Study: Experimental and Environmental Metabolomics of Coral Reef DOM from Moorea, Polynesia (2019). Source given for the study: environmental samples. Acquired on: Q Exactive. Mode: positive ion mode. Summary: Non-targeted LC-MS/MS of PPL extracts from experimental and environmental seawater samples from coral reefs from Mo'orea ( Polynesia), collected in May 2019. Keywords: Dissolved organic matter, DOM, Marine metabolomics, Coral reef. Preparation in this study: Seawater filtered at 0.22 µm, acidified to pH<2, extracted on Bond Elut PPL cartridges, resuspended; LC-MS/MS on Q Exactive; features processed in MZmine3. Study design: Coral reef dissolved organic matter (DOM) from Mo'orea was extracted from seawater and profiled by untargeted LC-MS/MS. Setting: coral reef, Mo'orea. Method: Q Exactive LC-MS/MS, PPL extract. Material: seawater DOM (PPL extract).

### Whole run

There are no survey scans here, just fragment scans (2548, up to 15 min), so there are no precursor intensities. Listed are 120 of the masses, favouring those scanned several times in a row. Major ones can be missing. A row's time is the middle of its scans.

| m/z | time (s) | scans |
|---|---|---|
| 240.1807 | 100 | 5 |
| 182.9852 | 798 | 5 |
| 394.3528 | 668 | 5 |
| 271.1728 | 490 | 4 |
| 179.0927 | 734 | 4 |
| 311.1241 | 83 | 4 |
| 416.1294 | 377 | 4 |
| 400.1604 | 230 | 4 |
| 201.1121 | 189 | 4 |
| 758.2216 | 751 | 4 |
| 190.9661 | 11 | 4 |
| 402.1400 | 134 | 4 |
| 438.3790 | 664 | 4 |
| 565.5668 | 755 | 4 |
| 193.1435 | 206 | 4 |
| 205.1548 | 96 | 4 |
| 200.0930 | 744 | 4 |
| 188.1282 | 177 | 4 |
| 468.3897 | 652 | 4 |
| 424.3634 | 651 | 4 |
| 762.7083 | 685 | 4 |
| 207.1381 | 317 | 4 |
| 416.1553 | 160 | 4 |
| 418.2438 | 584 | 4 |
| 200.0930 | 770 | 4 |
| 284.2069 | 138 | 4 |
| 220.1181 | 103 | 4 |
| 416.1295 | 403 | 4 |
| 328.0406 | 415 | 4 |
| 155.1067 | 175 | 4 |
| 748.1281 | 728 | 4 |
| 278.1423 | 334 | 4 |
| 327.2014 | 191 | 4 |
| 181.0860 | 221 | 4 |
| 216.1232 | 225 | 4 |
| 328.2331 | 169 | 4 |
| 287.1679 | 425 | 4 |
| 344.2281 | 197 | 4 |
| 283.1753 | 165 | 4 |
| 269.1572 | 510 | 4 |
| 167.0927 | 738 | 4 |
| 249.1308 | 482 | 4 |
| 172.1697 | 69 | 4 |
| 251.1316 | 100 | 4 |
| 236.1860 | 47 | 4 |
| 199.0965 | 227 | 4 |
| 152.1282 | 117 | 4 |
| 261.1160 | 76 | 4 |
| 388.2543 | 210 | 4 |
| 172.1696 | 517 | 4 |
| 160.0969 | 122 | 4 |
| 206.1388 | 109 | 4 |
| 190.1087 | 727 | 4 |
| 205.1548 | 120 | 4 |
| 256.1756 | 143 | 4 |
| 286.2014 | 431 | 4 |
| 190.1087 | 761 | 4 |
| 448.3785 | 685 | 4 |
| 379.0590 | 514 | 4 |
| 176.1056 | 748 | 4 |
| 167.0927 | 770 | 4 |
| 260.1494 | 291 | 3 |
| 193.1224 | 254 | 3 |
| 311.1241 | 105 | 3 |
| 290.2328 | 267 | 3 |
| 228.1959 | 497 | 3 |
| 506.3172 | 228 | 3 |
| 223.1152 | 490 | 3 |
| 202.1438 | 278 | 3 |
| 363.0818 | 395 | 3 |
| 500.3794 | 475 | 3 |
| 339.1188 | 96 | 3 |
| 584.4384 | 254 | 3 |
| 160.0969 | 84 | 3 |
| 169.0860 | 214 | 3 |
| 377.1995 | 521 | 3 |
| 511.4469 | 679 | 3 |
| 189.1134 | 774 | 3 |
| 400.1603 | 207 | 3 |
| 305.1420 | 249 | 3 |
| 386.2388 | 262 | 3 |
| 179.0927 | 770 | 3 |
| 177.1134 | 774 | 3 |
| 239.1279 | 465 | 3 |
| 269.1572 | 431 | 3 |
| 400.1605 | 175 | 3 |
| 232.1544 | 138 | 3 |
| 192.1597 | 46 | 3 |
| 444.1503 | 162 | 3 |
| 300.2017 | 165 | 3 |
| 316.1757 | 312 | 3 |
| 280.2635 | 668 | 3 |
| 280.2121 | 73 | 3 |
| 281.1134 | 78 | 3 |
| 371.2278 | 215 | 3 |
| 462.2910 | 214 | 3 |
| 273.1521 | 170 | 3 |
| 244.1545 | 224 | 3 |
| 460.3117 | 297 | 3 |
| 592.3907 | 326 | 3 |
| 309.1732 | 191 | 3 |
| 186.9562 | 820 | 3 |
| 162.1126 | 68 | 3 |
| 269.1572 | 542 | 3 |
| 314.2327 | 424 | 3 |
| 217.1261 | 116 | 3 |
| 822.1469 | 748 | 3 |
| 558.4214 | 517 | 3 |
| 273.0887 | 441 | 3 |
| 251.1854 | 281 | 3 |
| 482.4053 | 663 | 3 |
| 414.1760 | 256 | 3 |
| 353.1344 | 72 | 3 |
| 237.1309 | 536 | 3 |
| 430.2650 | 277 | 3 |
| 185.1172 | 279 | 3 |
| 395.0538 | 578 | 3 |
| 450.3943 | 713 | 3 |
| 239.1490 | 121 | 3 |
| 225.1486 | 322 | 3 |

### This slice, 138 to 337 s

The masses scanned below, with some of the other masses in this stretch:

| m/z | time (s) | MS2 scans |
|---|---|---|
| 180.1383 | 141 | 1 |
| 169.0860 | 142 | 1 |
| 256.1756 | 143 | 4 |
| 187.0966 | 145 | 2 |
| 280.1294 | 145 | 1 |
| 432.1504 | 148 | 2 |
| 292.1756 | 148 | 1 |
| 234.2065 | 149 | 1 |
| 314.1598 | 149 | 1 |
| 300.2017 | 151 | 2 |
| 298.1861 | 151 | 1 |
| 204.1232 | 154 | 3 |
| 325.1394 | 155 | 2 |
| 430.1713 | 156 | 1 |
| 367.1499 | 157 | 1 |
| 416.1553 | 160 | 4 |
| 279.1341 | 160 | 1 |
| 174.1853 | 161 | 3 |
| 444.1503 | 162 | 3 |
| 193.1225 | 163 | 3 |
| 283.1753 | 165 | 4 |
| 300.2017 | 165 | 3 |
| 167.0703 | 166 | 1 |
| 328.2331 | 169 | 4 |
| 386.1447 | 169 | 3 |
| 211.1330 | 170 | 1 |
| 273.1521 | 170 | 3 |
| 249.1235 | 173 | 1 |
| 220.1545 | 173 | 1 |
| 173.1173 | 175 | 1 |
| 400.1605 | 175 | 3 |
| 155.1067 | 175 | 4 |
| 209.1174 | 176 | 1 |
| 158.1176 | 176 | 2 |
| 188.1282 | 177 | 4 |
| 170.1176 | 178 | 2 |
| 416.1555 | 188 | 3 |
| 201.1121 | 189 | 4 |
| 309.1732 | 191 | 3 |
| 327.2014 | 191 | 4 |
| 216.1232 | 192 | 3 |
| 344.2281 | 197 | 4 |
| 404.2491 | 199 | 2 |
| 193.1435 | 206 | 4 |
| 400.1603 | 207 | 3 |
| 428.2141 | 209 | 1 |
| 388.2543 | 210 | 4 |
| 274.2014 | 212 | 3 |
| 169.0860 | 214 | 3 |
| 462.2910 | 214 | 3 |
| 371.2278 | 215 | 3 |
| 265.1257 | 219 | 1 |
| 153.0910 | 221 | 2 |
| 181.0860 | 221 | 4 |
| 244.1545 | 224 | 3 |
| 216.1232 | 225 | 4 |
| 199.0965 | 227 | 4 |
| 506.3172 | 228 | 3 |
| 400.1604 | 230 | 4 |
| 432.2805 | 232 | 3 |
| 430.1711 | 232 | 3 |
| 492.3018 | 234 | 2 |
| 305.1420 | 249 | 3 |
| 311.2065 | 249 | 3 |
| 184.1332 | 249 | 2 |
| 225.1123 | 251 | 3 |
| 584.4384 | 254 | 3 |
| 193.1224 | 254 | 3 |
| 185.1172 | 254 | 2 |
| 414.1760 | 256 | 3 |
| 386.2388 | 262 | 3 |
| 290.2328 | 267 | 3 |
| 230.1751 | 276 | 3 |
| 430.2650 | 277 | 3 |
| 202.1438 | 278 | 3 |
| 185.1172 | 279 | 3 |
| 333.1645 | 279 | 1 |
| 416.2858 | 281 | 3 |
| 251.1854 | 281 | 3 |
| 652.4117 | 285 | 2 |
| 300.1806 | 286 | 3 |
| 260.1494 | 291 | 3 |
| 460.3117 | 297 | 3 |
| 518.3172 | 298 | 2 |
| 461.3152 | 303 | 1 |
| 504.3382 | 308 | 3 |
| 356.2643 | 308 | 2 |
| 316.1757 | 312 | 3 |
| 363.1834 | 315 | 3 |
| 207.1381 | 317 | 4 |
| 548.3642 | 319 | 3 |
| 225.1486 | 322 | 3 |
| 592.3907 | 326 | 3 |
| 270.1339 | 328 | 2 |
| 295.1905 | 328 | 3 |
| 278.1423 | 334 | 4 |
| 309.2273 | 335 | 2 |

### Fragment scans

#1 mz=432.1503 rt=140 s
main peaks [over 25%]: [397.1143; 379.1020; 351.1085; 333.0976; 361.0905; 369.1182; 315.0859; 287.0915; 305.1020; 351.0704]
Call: Ion C18H26NO11+, likely [M+NH4]+ of C18H22O11; structure open. Confidence 0.96.
Peaks:
397.1143 C18H21O10+ (H2O + NH3 lost)
379.1020 C18H19O9+ (2 H2O + NH3 lost)
369.1182 C17H21O9+ (CH5NO2 lost)
351.1085 C17H19O8+
351.0704 C16H15O9+
333.0976 C17H17O7+
315.0859 C17H15O6+
305.1020 C16H17O6+
287.0915 C16H15O5+

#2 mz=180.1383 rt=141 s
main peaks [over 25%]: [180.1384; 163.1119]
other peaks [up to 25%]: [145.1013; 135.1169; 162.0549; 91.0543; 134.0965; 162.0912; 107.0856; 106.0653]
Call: Ion formula C11H18NO+; adduct and structure open. Confidence 0.99.
Peaks:
180.1384 C11H18NO+ precursor
163.1119 C11H15O+ (NH3 lost)
145.1013 C11H13+ (H2O + NH3 lost)
135.1169 C10H15+ (CH3NO lost)
134.0965 C9H12N+ (C2H6O lost)
107.0856 C8H11+ (C3H7NO lost)
106.0653 C7H8N+ (C4H10O lost)
91.0543 C7H7+ (C4H11NO lost)

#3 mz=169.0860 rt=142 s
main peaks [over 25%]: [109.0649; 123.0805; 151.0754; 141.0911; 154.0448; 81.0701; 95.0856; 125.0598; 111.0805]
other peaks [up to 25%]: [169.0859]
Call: Ion formula C9H13O3+; adduct and structure open. Confidence 1.00.
Peaks:
169.0859 C9H13O3+ precursor
151.0754 C9H11O2+ (H2O lost)
141.0911 C8H13O2+ (CO lost)
125.0598 C7H9O2+ (C2H4O lost)
111.0805 C7H11O+ (C2H2O2 lost)
109.0649 C7H9O+ (C2H4O2 lost)
95.0856 C7H11+ (C2H2O3 lost)
81.0701 C6H9+ (C3H4O3 lost)

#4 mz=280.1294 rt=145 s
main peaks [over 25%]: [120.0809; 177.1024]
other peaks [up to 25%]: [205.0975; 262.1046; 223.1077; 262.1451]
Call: Ion C13H18N3O4+, likely [M+H]+ of C13H17N3O4; structure open. Confidence 0.98. Class: Carboxylic acids and derivatives.
Structure candidates for C13H17N3O4 [M+H]+, most likely first:
Gly-Phe-Gly, NCC(=O)NC(Cc1ccccc1)C(=O)NCC(=O)O (0.16)
Gly-Gly-Phe, NCC(=O)NCC(=O)NC(Cc1ccccc1)C(=O)O (0.07)
Phe-Gly-Gly, NC(Cc1ccccc1)C(=O)NCC(=O)NCC(=O)O (0.06)
other (0.71)
Peaks:
223.1077 C11H15N2O3+ (C2H3NO lost)
205.0975 C11H13N2O2+ (C2H5NO2 lost)
177.1024 C10H13N2O+
120.0809 C8H10N+

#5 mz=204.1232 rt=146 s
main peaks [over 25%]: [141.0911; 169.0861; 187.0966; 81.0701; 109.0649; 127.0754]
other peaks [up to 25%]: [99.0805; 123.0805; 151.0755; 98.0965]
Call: Ion formula C9H18NO4+; adduct and structure open. Confidence 1.00.
Peaks:
187.0966 C9H15O4+ (NH3 lost)
169.0861 C9H13O3+ (H2O + NH3 lost)
151.0755 C9H11O2+ (2 H2O + NH3 lost)
141.0911 C8H13O2+ (CH5NO2 lost)
127.0754 C7H11O2+ (C2H7NO2 lost)
109.0649 C7H9O+
99.0805 C6H11O+
81.0701 C6H9+

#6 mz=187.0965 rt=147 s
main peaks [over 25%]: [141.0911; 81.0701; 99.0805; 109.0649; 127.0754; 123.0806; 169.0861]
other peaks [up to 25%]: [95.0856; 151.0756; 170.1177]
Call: Ion C9H15O4+, likely [M+H]+ of C9H14O4; structure open. Confidence 0.95.
Peaks:
169.0861 C9H13O3+ (H2O lost)
151.0756 C9H11O2+ (2 H2O lost)
141.0911 C8H13O2+ (CH2O2 lost)
127.0754 C7H11O2+ (C2H4O2 lost)
109.0649 C7H9O+ (C2H6O3 lost)
99.0805 C6H11O+ (C3H4O3 lost)
95.0856 C7H11+ (C2H4O4 lost)
81.0701 C6H9+

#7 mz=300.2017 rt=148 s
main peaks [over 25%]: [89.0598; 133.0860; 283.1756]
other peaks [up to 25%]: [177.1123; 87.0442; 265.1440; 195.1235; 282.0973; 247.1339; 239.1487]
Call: Hexaethylene glycol, OCCOCCOCCOCCOCCOCCO; C12H26O7, [M+NH4]+. No standard was run. Confidence 0.93. Class: Organooxygen compounds.
Structure candidates for C12H26O7 [M+NH4]+, most likely first:
Hexaethylene glycol, OCCOCCOCCOCCOCCOCCO (0.93)
other (0.07)
Peaks:
283.1756 C12H27O7+ (NH3 lost)
133.0860 C6H13O3+ from *CCOCCOCCO
89.0598 C4H9O2+ from *CCOCCO
87.0442 C4H7O2+

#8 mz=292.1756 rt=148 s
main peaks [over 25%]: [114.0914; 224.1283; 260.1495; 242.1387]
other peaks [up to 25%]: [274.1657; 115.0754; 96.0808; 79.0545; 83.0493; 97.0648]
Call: Ion C13H26NO6+, likely [M+H]+ of C13H25NO6; structure open. Confidence 0.97.
Peaks:
274.1657 C13H24NO5+ (H2O lost)
260.1495 C12H22NO5+ (CH4O lost)
242.1387 C12H20NO4+
224.1283 C12H18NO3+
115.0754 C6H11O2+
114.0914 C6H12NO+
97.0648 C6H9O+
96.0808 C6H10N+
83.0493 C5H7O+
79.0545 C6H7+

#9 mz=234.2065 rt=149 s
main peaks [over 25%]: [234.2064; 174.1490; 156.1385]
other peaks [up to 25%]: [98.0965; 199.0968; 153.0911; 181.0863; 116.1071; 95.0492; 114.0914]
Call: Ion C12H28NO3+, likely [M+H]+ of C12H27NO3; structure open. Confidence 0.97. Class: Organooxygen compounds.
Peaks:
234.2064 C12H28NO3+ precursor
174.1490 C9H20NO2+ (C3H8O lost)
156.1385 C9H18NO+
116.1071 C6H14NO+
114.0914 C6H12NO+
98.0965 C6H12N+
95.0492 C6H7O+

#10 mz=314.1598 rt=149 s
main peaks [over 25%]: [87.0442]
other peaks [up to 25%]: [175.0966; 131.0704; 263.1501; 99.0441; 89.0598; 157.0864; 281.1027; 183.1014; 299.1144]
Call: Ion formula probably C15H24NO6+. Confidence 0.90.
Structure candidates for C15H20O6 [M+NH4]+, most likely first:
2-[2-[2-(4-formylphenoxy)ethoxy]ethoxy]ethyl acetate, CC(=O)OCCOCCOCCOc1ccc(C=O)cc1 (0.32)
2-[2-(2-acetyloxyethoxy)ethoxy]ethyl benzoate, CC(=O)OCCOCCOCCOC(=O)c1ccccc1 (0.05)
other (0.63)
Peaks:
175.0966 C8H15O4+
131.0704 C6H11O3+
87.0442 C4H7O2+

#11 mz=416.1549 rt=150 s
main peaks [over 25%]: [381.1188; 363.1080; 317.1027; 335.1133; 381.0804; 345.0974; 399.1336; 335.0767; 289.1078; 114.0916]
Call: Ion formula C18H26NO10+; adduct and structure open. Confidence 1.00.
Peaks:
381.1188 C18H21O9+ (H2O + NH3 lost)
363.1080 C18H19O8+ (2 H2O + NH3 lost)
345.0974 C18H17O7+
335.1133 C17H19O7+
335.0767 C16H15O8+
317.1027 C17H17O6+
289.1078 C16H17O5+

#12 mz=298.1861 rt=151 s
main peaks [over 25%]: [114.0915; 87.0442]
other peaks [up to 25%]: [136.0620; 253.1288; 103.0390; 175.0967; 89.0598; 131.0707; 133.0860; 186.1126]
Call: Ion formula C12H28NO7+; adduct and structure open. Confidence 0.97.
Peaks:
253.1288 C10H21O7+ (C2H7N lost)
186.1126 C9H16NO3+
133.0860 C6H13O3+
131.0707 C6H11O3+
103.0390 C4H7O3+
89.0598 C4H9O2+
87.0442 C4H7O2+

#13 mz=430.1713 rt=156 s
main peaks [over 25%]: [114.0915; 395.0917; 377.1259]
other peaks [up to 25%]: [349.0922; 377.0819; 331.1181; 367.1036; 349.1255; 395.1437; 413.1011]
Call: Ion formula C19H28NO10+; adduct and structure open. Confidence 0.99.
Peaks:
367.1036 C17H19O9+
349.0922 C17H17O8+
331.1181 C18H19O6+

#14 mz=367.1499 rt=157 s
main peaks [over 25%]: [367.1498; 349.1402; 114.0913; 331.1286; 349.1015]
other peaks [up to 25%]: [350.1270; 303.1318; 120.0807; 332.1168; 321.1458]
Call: Ion C17H23N2O7+, likely [M+H]+ of C17H22N2O7; structure open. Confidence 0.80.
Structure candidates for C17H22N2O7 [M+H]+, most likely first:
O=C(O)CCCC(NCC(=O)NC(Cc1ccccc1)C(=O)O)C(=O)O (in silico) (0.12)
other (0.88)
Peaks:
367.1498 C17H23N2O7+ precursor
349.1402 C17H21N2O6+ (H2O lost)
331.1286 C17H19N2O5+ (2 H2O lost)
303.1318 C13H21NO7+•
120.0807 C8H10N+
114.0913 C6H12NO+

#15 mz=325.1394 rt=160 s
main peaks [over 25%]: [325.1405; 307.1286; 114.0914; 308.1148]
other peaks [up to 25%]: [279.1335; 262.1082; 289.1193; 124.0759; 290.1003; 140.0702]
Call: Ion formula C15H21N2O6+; adduct and structure open. Confidence 0.99.
Peaks:
325.1405 C15H21N2O6+ precursor
307.1286 C15H19N2O5+ (H2O lost)
289.1193 C15H17N2O4+ (2 H2O lost)
279.1335 C14H19N2O4+ (CH2O2 lost)
262.1082 C14H16NO4+ (CH5NO2 lost)
140.0702 C7H10NO2+
124.0759 C7H10NO+
114.0914 C6H12NO+

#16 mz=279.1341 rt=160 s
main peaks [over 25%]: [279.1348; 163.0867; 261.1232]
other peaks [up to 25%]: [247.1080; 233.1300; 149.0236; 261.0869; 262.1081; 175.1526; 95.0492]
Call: Ion formula probably C14H19N2O4+. Confidence 0.81.
Peaks:
279.1348 C14H19N2O4+ precursor
262.1081 C14H16NO4+ (NH3 lost)
261.1232 C14H17N2O3+ (H2O lost)
247.1080 C13H15N2O3+ (CH4O lost)
163.0867 C9H11N2O+
149.0236 C8H5O3+
95.0492 C6H7O+

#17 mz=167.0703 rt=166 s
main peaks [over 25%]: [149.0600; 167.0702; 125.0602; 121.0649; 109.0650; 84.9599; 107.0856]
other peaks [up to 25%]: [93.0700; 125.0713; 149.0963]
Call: Ion formula C9H11O3+; adduct and structure open. Confidence 1.00.
Peaks:
167.0702 C9H11O3+ precursor
149.0600 C9H9O2+ (H2O lost)
125.0602 C7H9O2+ (C2H2O lost)
121.0649 C8H9O+ (CH2O2 lost)
109.0650 C7H9O+ (C2H2O2 lost)
93.0700 C7H9+ (C2H2O3 lost)

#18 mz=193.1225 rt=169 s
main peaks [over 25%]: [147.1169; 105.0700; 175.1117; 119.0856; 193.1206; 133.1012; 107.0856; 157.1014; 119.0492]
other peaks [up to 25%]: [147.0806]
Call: Ion formula C12H17O2+; adduct and structure open. Confidence 1.00.
Peaks:
193.1206 C12H17O2+ precursor
175.1117 C12H15O+ (H2O lost)
157.1014 C12H13+ (2 H2O lost)
147.1169 C11H15+ (CH2O2 lost)
147.0806 C10H11O+ (C2H6O lost)
133.1012 C10H13+ (C2H4O2 lost)
119.0856 C9H11+ (C3H6O2 lost)
119.0492 C8H7O+ (C4H10O lost)
107.0856 C8H11+ (C4H6O2 lost)
105.0700 C8H9+ (C4H8O2 lost)

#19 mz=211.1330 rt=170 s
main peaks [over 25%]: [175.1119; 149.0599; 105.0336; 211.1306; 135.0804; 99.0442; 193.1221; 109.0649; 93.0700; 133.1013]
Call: Ion formula C12H19O3+; adduct and structure open. Confidence 1.00.
Peaks:
211.1306 C12H19O3+ precursor
193.1221 C12H17O2+ (H2O lost)
175.1119 C12H15O+ (2 H2O lost)
149.0599 C9H9O2+
135.0804 C9H11O+ (C3H8O2 lost)
133.1013 C10H13+ (C2H6O3 lost)
109.0649 C7H9O+
105.0336 C7H5O+
99.0442 C5H7O2+
93.0700 C7H9+

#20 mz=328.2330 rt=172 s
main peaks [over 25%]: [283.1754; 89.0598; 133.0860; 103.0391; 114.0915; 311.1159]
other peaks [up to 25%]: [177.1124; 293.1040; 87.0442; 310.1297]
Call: Ion formula C14H34NO7+; adduct and structure open. Confidence 0.95. Class: Organooxygen compounds.
Peaks:
283.1754 C12H27O7+ (C2H7N lost)
177.1124 C8H17O4+
133.0860 C6H13O3+
103.0391 C4H7O3+
89.0598 C4H9O2+
87.0442 C4H7O2+

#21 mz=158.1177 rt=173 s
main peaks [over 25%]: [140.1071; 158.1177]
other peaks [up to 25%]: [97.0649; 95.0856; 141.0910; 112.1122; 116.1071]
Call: Ion C8H16NO2+, likely [M+H]+ of C8H15NO2; structure open. Confidence 0.89.
Peaks:
158.1177 C8H16NO2+ precursor
141.0910 C8H13O2+ (NH3 lost)
140.1071 C8H14NO+ (H2O lost)
112.1122 C7H14N+ (CH2O2 lost)
97.0649 C6H9O+ (C2H7NO lost)
95.0856 C7H11+ (CH5NO2 lost)

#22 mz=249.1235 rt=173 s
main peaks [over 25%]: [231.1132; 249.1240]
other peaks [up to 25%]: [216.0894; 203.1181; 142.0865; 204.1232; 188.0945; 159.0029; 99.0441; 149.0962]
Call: Ion C13H17N2O3+, likely [M+H]+ of C13H16N2O3; structure open. Confidence 0.71.
Structure candidates for C13H16N2O3 [M+H]+, most likely first:
CC1=C(N2CC2)C(=O)C(CCO)=C(N2CC2)C1=O (0.06)
Cc1c(CO)c2c(n1C)C(=O)C=C(N(C)C)C2=O (0.06)
other (0.88)
Peaks:
249.1240 C13H17N2O3+ precursor
231.1132 C13H15N2O2+ (H2O lost)
203.1181 C12H15N2O+ (CH2O2 lost)
142.0865 C7H12NO2+

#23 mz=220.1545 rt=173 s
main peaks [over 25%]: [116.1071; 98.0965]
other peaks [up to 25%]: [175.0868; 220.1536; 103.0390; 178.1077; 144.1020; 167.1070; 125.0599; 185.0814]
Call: Ion formula C10H22NO4+; adduct and structure open. Confidence 1.00.
Peaks:
220.1536 C10H22NO4+ precursor
178.1077 C7H16NO4+ (C3H6 lost)
144.1020 C7H14NO2+ (C3H8O2 lost)
116.1071 C6H14NO+
103.0390 C4H7O3+
98.0965 C6H12N+

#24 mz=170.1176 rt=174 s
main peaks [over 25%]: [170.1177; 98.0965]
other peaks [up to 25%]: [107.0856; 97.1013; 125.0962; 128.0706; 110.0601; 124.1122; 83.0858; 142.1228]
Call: Ion formula C9H16NO2+; adduct and structure open. Confidence 1.00.
Peaks:
170.1177 C9H16NO2+ precursor
142.1228 C8H16NO+ (CO lost)
128.0706 C6H10NO2+ (C3H6 lost)
125.0962 C8H13O+ (CH3NO lost)
124.1122 C8H14N+ (CH2O2 lost)
110.0601 C6H8NO+ (C3H8O lost)
107.0856 C8H11+ (CH5NO2 lost)
98.0965 C6H12N+ (C3H4O2 lost)
97.1013 C7H13+ (C2H3NO2 lost)
83.0858 C6H11+ (C3H5NO2 lost)

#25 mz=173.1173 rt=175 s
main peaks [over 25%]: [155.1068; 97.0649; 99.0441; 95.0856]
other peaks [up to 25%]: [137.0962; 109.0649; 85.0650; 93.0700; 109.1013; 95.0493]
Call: Ion C9H17O3+, likely [M+H]+ of C9H16O3; structure open. Confidence 0.97.
Peaks:
155.1068 C9H15O2+ (H2O lost)
137.0962 C9H13O+ (2 H2O lost)
109.1013 C8H13+ (CH2O2 + H2O lost)
109.0649 C7H9O+
99.0441 C5H7O2+ (C4H10O lost)
97.0649 C6H9O+ (C3H8O2 lost)
95.0856 C7H11+ (C2H6O3 lost)
95.0493 C6H7O+
93.0700 C7H9+
85.0650 C5H9O+ (C4H8O2 lost)

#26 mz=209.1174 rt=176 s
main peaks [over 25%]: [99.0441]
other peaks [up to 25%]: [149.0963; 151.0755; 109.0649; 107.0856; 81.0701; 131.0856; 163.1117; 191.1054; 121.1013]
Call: Ion formula C12H17O3+; adduct and structure open. Confidence 1.00.
Peaks:
163.1117 C11H15O+ (CH2O2 lost)
151.0755 C9H11O2+ (C3H6O lost)
149.0963 C10H13O+ (C2H4O2 lost)
131.0856 C10H11+ (C2H6O3 lost)
109.0649 C7H9O+
107.0856 C8H11+
99.0441 C5H7O2+
81.0701 C6H9+

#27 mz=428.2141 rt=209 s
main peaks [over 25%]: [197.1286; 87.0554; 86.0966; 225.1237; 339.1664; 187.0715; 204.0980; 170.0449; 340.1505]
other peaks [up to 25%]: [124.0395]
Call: Ion C18H30N5O7+, likely [M+H]+ of C18H29N5O7; structure open. Confidence 0.77.
Peaks:
340.1505 C15H22N3O6+ (C3H8N2O lost)
339.1664 C15H23N4O5+ (C3H7NO2 lost)
225.1237 C11H17N2O3+
204.0980 C7H14N3O4+
197.1286 C10H17N2O2+
187.0715 C7H11N2O4+
170.0449 C7H8NO4+
124.0395 C6H6NO2+
87.0554 C3H7N2O+
86.0966 C5H12N+

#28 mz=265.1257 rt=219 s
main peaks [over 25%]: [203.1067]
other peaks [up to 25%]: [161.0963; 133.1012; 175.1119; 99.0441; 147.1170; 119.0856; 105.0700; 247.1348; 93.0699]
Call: Ion formula probably C15H21O2S+. Confidence 0.59.
Peaks:
203.1067 C13H15O2+ (C2H6S lost)
175.1119 C12H15O+ (C3H6OS lost)
161.0963 C11H13O+
147.1170 C11H15+
133.1012 C10H13+
99.0441 C5H7O2+

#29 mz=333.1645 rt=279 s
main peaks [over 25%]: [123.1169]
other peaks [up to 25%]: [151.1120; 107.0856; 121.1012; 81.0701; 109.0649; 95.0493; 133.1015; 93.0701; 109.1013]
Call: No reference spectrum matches. Formula candidates: C16H30O3PS+ 0.14. By mass alone: 151.1120 C10H15O+, 123.1169 C9H15+, 107.0856 C8H11+, 81.0701 C6H9+.

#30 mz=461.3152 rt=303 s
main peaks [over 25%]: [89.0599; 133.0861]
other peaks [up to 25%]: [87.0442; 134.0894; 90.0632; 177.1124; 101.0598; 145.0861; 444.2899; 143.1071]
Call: Ion C20H46NO10+, likely [M+NH4]+ of C20H42O10; structure open. What was isolated is the M+1 isotope of that ion. Confidence 0.91.

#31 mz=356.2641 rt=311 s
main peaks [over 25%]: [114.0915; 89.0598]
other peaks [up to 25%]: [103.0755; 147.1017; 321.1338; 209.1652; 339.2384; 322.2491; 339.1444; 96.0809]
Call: Ion formula C16H38NO7+; adduct and structure open. Confidence 0.95. Class: Organooxygen compounds. This scan alone may not settle the call.
Peaks:
339.2384 C16H35O7+ (NH3 lost)
147.1017 C7H15O3+
103.0755 C5H11O2+
89.0598 C4H9O2+

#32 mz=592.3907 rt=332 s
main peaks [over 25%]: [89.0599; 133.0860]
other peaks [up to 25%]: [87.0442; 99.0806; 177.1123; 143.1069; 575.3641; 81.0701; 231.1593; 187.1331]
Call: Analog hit: dodecaethylene glycol | OCCOCCOCCOCCOCCOCCOCCOCCOCCOCCOCCOCCO | [M+NH4]+ | delta +28.0313 | +C2H4. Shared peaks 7, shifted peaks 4. Ion C26H58NO13+, neutral C26H54O13. Treat the relationship as a lead only.
Peaks:
575.3641 C26H55O13+ (NH3 lost)
177.1123 C8H17O4+
133.0860 C6H13O3+
89.0599 C4H9O2+
87.0442 C4H7O2+

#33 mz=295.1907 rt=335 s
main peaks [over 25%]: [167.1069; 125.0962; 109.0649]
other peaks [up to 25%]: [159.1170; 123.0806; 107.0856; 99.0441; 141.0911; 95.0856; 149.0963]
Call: Ion C17H27O4+, likely [M+H]+ of C17H26O4; structure open. Confidence 0.85.
Peaks:
167.1069 C10H15O2+
159.1170 C12H15+
149.0963 C10H13O+
141.0911 C8H13O2+
125.0962 C8H13O+
109.0649 C7H9O+
107.0856 C8H11+
99.0441 C5H7O2+
95.0856 C7H11+

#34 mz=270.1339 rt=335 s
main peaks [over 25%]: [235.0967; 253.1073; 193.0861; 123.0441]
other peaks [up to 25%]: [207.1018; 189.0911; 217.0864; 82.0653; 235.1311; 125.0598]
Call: Ion formula C13H20NO5+; adduct and structure open. Confidence 1.00.
Peaks:
253.1073 C13H17O5+ (NH3 lost)
235.0967 C13H15O4+ (H2O + NH3 lost)
217.0864 C13H13O3+ (2 H2O + NH3 lost)
207.1018 C12H15O3+ (CH5NO2 lost)
193.0861 C11H13O3+ (C2H7NO2 lost)
189.0911 C12H13O2+
125.0598 C7H9O2+
123.0441 C7H7O2+

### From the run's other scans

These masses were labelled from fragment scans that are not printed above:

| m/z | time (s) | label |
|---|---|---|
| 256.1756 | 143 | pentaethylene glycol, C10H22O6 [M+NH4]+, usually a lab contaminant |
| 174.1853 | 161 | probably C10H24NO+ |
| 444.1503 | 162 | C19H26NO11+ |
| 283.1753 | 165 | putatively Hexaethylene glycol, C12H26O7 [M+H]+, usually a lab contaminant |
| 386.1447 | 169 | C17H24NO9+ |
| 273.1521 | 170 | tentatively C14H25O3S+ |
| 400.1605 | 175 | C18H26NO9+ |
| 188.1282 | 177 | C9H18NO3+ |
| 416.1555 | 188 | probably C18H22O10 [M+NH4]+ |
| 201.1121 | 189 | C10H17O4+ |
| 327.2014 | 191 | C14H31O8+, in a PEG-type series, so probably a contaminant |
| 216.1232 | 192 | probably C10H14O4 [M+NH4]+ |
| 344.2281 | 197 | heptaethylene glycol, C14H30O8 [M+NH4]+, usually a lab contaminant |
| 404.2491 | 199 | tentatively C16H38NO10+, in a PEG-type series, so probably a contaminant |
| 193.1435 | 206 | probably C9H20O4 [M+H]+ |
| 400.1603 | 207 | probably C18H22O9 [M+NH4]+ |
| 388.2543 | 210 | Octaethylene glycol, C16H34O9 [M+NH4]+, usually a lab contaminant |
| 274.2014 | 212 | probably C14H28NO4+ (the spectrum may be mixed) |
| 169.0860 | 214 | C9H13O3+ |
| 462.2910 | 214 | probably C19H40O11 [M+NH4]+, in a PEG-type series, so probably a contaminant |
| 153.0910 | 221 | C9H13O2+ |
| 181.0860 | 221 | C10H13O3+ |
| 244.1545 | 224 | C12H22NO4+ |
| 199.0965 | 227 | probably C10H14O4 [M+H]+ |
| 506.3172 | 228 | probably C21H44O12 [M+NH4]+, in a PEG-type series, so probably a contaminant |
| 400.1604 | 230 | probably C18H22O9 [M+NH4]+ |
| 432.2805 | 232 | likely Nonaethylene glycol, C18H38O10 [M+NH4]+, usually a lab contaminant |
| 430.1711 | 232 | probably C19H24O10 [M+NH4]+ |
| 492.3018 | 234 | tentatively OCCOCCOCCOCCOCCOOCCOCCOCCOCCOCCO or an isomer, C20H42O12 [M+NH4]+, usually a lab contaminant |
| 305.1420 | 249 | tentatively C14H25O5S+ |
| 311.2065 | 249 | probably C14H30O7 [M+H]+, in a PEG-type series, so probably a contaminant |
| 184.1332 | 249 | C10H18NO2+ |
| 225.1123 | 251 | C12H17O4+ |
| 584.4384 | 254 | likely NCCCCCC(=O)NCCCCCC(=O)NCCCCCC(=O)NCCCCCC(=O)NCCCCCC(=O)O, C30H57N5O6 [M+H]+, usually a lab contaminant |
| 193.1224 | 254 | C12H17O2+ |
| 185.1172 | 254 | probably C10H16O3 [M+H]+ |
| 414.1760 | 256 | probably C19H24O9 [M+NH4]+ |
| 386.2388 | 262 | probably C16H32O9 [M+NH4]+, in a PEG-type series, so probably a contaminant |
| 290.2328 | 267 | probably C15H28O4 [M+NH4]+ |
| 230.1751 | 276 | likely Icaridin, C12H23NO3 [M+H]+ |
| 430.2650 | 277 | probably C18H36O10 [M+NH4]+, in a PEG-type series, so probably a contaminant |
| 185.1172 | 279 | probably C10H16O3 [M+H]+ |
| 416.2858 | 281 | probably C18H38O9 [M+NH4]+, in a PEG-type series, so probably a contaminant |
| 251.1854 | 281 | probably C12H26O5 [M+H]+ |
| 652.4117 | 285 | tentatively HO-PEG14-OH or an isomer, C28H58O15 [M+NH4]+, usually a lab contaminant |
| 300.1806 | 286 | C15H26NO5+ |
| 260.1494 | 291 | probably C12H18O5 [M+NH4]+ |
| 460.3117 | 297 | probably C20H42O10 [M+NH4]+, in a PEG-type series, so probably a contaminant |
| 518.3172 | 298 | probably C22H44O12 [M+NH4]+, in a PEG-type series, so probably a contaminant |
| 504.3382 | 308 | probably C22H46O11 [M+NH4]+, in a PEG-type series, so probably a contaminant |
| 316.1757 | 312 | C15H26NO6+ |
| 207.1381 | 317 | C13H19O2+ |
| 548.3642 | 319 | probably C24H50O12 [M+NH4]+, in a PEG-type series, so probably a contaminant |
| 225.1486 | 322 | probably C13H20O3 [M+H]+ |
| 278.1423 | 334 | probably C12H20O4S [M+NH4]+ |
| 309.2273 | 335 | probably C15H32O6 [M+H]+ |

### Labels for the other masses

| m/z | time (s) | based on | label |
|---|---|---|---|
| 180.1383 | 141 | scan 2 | C11H18NO+ |
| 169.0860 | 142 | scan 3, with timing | probably [M+H-H2O]+ of the molecule that gives 187.0966 (C9H14O4) |
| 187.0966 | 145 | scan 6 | probably C9H14O4 [M+H]+ |
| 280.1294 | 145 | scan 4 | probably C13H17N3O4 [M+H]+ |
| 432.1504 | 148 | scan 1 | probably C18H22O11 [M+NH4]+ |
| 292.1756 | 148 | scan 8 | probably C13H25NO6 [M+H]+ |
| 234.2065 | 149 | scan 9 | probably C12H27NO3 [M+H]+ |
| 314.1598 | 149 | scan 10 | tentatively C15H24NO6+ |
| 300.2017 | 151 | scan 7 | Hexaethylene glycol, C12H26O7 [M+NH4]+, usually a lab contaminant |
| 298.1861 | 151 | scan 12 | C12H28NO7+ |
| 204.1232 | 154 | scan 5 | C9H18NO4+ |
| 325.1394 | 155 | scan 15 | C15H21N2O6+ |
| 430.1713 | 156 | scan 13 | C19H28NO10+ |
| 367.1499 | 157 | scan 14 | probably C17H22N2O7 [M+H]+ |
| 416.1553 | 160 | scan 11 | C18H26NO10+ |
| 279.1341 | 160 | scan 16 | tentatively C14H19N2O4+ |
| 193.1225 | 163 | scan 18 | C12H17O2+ |
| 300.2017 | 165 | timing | probably [M+NH4]+ of the molecule that gives 283.1753 (putatively Hexaethylene glycol), usually a lab contaminant |
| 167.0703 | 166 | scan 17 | C9H11O3+ |
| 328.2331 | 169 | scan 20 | C14H34NO7+ |
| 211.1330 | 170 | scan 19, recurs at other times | C12H19O3+ (perhaps background, or a peak's tail) |
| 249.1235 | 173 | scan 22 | probably C13H16N2O3 [M+H]+ |
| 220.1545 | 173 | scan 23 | C10H22NO4+ |
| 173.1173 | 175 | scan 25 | probably C9H16O3 [M+H]+ |
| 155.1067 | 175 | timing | probably [M+H-H2O]+ of the molecule that gives 173.1173 (C9H16O3) |
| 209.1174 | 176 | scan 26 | C12H17O3+ |
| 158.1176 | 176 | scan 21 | probably C8H15NO2 [M+H]+ |
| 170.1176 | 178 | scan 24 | C9H16NO2+ |
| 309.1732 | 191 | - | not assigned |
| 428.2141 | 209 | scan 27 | probably C18H29N5O7 [M+H]+ |
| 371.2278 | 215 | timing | probably [M+H]+ of the molecule that gives 388.2543 (Octaethylene glycol), usually a lab contaminant |
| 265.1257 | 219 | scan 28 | tentatively C15H21O2S+ |
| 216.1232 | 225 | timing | probably [M+NH4]+ of the molecule that gives 199.0965 (C10H14O4) |
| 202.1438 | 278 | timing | probably [M+NH4]+ of the molecule that gives 185.1172 (C10H16O3) |
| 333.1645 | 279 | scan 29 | not assigned |
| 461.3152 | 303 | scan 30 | perhaps an isotope peak of C20H46NO10+ |
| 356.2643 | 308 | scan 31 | probably C16H38NO7+ |
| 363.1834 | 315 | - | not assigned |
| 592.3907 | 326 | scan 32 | probably C26H54O13 [M+NH4]+, in a PEG-type series, so probably a contaminant |
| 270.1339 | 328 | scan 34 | C13H20NO5+ |
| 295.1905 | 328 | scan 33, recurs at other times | probably C17H26O4 [M+H]+ (perhaps background, or a peak's tail) |

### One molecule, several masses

- At 145 s, 2 masses probably come from one molecule, C9H14O4: 187.0966 [M+H]+ and 169.0860 [M+H-H2O]+.
- At 165 s, 2 masses probably come from one molecule, putatively Hexaethylene glycol (C12H26O7), usually a lab contaminant: 283.1753 [M+H]+ and 300.2017 [M+NH4]+.
- At 175 s, 2 masses probably come from one molecule, C9H16O3: 173.1173 [M+H]+ and 155.1067 [M+H-H2O]+.
- At 210 s, 2 masses probably come from one molecule, Octaethylene glycol (C16H34O9), usually a lab contaminant: 388.2543 [M+NH4]+ and 371.2278 [M+H]+.
- At 227 s, 2 masses probably come from one molecule, C10H14O4: 199.0965 [M+H]+ and 216.1232 [M+NH4]+.
- At 279 s, 2 masses probably come from one molecule, C10H16O3: 185.1172 [M+H]+ and 202.1438 [M+NH4]+.